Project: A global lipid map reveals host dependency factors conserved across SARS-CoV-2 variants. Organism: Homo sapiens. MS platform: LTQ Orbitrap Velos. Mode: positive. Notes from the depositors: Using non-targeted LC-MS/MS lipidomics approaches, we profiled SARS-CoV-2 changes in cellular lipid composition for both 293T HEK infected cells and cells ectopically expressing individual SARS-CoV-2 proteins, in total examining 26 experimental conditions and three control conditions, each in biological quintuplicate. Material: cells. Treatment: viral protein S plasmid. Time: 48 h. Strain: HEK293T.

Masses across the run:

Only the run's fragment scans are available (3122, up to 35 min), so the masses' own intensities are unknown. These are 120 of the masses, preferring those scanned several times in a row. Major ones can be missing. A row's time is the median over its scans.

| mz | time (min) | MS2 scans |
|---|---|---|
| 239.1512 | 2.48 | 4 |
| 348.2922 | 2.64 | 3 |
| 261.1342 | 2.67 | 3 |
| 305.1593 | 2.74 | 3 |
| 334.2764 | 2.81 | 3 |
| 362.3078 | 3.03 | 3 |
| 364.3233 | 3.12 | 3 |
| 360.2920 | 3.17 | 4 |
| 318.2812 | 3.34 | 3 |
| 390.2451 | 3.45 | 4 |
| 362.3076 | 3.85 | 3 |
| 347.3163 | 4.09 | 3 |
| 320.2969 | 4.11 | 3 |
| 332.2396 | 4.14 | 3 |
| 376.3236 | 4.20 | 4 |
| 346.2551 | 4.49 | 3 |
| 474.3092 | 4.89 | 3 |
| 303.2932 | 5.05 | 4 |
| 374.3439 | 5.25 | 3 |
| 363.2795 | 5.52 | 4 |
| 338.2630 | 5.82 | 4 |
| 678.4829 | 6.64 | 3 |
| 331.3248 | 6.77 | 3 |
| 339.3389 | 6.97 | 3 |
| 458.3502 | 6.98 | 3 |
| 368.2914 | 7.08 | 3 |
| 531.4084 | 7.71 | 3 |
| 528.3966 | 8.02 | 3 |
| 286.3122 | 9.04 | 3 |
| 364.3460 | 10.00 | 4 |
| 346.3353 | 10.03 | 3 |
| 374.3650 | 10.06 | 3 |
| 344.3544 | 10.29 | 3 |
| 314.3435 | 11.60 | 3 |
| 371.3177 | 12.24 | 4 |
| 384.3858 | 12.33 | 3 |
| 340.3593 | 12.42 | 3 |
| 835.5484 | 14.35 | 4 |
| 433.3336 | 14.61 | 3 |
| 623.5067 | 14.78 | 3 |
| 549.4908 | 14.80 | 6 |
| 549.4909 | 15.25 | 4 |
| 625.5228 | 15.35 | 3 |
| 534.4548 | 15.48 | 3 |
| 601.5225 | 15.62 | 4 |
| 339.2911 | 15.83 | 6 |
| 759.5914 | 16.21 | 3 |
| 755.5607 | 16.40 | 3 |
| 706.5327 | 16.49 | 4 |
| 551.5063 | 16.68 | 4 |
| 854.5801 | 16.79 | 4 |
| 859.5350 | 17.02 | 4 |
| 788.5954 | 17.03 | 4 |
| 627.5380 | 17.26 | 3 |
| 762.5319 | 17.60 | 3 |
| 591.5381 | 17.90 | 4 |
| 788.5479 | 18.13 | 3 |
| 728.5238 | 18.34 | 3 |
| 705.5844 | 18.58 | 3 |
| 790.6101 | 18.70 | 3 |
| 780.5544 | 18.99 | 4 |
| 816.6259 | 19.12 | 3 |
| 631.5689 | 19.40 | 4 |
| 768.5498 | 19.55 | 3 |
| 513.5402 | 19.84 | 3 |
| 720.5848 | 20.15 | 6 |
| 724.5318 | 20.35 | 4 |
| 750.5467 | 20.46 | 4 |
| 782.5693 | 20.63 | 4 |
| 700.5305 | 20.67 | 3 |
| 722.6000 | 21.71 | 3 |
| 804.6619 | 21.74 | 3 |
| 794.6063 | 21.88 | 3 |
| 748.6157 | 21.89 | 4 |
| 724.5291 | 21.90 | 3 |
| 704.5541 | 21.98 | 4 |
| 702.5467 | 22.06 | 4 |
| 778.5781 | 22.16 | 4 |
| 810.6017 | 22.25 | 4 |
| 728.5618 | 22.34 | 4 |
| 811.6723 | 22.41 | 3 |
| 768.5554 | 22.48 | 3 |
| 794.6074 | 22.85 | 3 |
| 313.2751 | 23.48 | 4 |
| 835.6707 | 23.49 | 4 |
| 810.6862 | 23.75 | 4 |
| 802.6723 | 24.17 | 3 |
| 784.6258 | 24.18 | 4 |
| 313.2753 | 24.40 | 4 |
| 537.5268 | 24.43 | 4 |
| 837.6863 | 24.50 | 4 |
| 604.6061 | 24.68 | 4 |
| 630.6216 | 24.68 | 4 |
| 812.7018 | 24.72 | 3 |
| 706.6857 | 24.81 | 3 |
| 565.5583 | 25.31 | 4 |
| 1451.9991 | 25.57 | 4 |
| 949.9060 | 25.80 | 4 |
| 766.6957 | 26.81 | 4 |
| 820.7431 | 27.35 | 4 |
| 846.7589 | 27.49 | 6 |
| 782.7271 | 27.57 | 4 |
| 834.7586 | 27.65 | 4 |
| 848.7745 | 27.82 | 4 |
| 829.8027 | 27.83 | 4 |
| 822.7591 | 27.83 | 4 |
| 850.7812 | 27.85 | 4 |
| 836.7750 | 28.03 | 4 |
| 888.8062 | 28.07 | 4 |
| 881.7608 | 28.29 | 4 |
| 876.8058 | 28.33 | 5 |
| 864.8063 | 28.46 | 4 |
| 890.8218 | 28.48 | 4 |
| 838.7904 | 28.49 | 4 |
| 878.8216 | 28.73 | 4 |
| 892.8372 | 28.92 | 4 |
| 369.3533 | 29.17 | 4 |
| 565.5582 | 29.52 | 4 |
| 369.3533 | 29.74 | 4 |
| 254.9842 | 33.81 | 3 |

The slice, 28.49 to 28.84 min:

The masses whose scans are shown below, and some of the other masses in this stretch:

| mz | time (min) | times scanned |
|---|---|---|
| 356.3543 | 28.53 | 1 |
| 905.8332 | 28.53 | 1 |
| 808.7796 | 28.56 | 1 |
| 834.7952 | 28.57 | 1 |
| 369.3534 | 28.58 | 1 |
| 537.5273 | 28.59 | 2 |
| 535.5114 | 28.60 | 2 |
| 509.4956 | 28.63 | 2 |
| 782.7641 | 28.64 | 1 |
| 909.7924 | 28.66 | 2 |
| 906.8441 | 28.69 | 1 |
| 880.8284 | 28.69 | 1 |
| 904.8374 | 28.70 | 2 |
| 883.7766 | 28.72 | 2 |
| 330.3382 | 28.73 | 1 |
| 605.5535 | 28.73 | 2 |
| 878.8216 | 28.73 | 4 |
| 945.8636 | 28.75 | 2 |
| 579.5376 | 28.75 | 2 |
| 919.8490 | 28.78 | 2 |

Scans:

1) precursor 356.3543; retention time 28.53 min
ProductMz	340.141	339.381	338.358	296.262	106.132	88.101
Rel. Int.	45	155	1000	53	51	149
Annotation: Tentative composition C22H46NO2+. Some main peaks are unassigned, so the spectrum may be mixed.

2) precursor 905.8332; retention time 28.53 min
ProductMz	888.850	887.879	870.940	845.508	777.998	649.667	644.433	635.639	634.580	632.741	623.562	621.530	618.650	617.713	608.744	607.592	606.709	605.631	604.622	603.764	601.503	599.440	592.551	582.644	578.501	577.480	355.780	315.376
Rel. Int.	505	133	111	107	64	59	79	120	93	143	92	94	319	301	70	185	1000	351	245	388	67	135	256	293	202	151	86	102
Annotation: Tentative composition C56H109N2O6+. Another ion of the same compound would help confirm this.

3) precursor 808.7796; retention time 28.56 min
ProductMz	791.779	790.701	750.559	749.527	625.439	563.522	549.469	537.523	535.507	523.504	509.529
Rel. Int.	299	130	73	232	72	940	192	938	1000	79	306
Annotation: Ion formula C51H102NO5+; adduct and structure open.

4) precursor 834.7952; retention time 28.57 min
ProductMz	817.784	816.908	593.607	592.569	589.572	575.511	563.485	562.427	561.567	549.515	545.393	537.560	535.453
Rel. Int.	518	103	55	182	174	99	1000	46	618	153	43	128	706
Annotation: Tentative composition C53H104NO5+.

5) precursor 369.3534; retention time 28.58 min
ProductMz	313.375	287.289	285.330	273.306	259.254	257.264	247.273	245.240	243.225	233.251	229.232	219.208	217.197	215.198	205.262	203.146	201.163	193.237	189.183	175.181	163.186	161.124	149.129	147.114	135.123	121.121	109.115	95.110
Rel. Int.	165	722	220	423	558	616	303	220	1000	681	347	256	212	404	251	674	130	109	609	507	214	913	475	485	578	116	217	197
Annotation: Ion formula C27H45+; adduct and structure open. A better scan would help confirm this. Some main peaks are unassigned, so the spectrum may be mixed.

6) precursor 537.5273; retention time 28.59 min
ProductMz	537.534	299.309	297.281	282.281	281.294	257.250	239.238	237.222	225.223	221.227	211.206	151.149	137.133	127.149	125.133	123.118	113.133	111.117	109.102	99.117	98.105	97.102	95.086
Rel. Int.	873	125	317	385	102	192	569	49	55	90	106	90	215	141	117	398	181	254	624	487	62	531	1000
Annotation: Ranked ion formulas (unconfirmed): C35H69O3+, score 0.77. Top candidate: [M+H]+ of C35H68O3. Under C35H69O3+: fragments: 297.281 C19H37O2+, 239.238 C16H31O+, 237.222 C16H29O+, 225.223 C15H29O+, 221.227 C16H29+, 211.206 C14H27O+, 151.149 C11H19+, 137.133 C10H17+, 127.149 C9H19+, 125.133 C9H17+, 123.118 C9H15+, 113.133 C8H17+, 111.117 C8H15+, 109.102 C8H13+, 99.117 C7H15+, 97.102 C7H13+, 95.086 C7H11+.

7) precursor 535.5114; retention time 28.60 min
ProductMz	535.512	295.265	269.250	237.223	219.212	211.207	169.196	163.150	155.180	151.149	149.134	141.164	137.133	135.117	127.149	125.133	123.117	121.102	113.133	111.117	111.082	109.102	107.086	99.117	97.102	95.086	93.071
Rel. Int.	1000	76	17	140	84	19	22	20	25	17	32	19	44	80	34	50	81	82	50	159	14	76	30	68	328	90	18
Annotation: Tentative composition C35H67O3+.
Assigned peaks: 535.512 precursor | 295.265 C19H35O2+ | 269.250 C17H33O2+ | 237.223 C16H29O+ | 219.212 C16H27+ | 211.207 C14H27O+ | 169.196 C12H25+ | 163.150 C12H19+ | 155.180 C11H23+ | 151.149 C11H19+ | 149.134 C11H17+ | 141.164 C10H21+ | 137.133 C10H17+ | 135.117 C10H15+ | 127.149 C9H19+ | 125.133 C9H17+ | 123.117 C9H15+ | 121.102 C9H13+ | 113.133 C8H17+ | 111.117 C8H15+ | 111.082 C7H11O+ | 109.102 C8H13+ | 107.086 C8H11+ | 99.117 C7H15+ | 97.102 C7H13+ | 95.086 C7H11+ | 93.071 C7H9+

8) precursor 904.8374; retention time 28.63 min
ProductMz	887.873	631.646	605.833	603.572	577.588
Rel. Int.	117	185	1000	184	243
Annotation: Tentative composition C57H110NO6+.

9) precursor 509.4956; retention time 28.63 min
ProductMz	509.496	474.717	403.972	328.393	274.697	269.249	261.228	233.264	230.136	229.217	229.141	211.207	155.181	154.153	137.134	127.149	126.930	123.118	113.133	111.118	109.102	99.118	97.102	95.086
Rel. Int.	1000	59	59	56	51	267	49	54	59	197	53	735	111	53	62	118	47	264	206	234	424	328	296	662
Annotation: Tentative composition C33H65O3+.
Assigned peaks: 509.496 precursor | 269.249 C17H33O2+ | 229.217 C14H29O2+ | 211.207 C14H27O+ | 137.134 C10H17+ | 127.149 C9H19+ | 123.118 C9H15+ | 113.133 C8H17+ | 111.118 C8H15+ | 109.102 C8H13+ | 99.118 C7H15+ | 97.102 C7H13+ | 95.086 C7H11+

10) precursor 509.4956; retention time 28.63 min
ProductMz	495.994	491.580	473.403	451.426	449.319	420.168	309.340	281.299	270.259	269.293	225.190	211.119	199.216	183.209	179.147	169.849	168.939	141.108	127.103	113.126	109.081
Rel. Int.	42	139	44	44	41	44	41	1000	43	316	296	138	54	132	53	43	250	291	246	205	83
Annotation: Tentative composition C33H65O3+. A better scan would help confirm this. Some main peaks are unassigned, so the spectrum may be mixed.

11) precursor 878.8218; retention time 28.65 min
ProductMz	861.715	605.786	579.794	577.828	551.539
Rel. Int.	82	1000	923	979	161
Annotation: Tentative composition C55H108NO6+. A better scan would help confirm this.

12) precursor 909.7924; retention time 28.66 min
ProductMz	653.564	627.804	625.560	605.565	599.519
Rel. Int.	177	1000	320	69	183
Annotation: Ion formula C57H106NaO6+; adduct and structure open. A better scan would help confirm this.

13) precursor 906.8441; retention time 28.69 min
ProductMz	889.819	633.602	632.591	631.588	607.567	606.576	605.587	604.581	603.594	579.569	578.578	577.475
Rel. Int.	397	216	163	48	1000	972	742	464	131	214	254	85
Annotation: Tentative composition C57H110NO6+. What was isolated is the M+2 isotope of that ion.

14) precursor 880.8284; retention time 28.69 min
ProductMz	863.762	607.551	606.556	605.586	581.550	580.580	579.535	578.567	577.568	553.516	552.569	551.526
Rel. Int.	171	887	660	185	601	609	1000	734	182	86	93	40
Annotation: Ion formula C55H108NO6+; adduct and structure open. What was isolated is the M+2 isotope of that ion.

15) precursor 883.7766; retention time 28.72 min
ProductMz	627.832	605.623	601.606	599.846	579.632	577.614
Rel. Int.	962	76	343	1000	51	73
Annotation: Ion formula C55H104NaO6+; adduct and structure open. A better scan would help confirm this. Some main peaks are unassigned, so the spectrum may be mixed.

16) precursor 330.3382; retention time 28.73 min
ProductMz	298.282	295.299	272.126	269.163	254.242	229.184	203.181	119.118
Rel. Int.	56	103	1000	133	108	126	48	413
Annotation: Tentative composition C20H44NO2+. Some main peaks are unassigned, so the spectrum may be mixed.

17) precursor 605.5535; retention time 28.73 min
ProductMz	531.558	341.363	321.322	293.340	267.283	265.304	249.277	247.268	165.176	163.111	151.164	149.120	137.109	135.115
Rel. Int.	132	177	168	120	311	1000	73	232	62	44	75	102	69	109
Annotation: Tentative composition C39H73O4+. Some main peaks are unassigned, so the spectrum may be mixed.

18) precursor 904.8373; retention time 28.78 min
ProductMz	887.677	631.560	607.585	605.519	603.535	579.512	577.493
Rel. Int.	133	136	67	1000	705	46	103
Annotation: Ion formula C57H110NO6+; adduct and structure open. A better scan would help confirm this.

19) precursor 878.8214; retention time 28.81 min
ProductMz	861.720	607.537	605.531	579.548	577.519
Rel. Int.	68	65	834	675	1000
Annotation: Ion formula C55H108NO6+; adduct and structure open.

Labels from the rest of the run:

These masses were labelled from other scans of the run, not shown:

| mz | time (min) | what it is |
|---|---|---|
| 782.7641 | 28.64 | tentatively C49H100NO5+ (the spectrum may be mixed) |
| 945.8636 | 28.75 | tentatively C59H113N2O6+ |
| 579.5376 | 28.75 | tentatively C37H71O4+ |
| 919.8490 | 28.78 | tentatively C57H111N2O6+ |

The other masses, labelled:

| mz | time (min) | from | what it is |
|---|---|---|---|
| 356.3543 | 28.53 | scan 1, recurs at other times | tentatively C22H46NO2+ (the spectrum may be mixed) (perhaps background, or a peak's tail) |
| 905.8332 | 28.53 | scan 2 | tentatively C56H109N2O6+ |
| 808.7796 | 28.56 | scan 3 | probably C51H102NO5+ |
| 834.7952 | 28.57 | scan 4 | tentatively C53H104NO5+ |
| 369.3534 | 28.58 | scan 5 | probably C27H45+ (the spectrum may be mixed) |
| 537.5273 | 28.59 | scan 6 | no label |
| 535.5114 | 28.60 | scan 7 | tentatively C35H67O3+ |
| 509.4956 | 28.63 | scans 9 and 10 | tentatively C33H65O3+ |
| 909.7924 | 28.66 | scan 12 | probably C57H106NaO6+ |
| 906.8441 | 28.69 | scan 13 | perhaps an isotope peak of C57H110NO6+ |
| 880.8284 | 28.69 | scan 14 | perhaps an isotope peak of C55H108NO6+ |
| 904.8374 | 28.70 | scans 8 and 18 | tentatively C57H110NO6+ |
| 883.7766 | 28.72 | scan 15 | probably C55H104NaO6+ (the spectrum may be mixed) |
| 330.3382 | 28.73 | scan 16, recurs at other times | tentatively C20H44NO2+ (the spectrum may be mixed) (perhaps background, or a peak's tail) |
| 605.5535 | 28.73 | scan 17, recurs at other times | tentatively C39H73O4+ (the spectrum may be mixed) (perhaps background, or a peak's tail) |
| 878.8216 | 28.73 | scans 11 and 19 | tentatively C55H108NO6+ |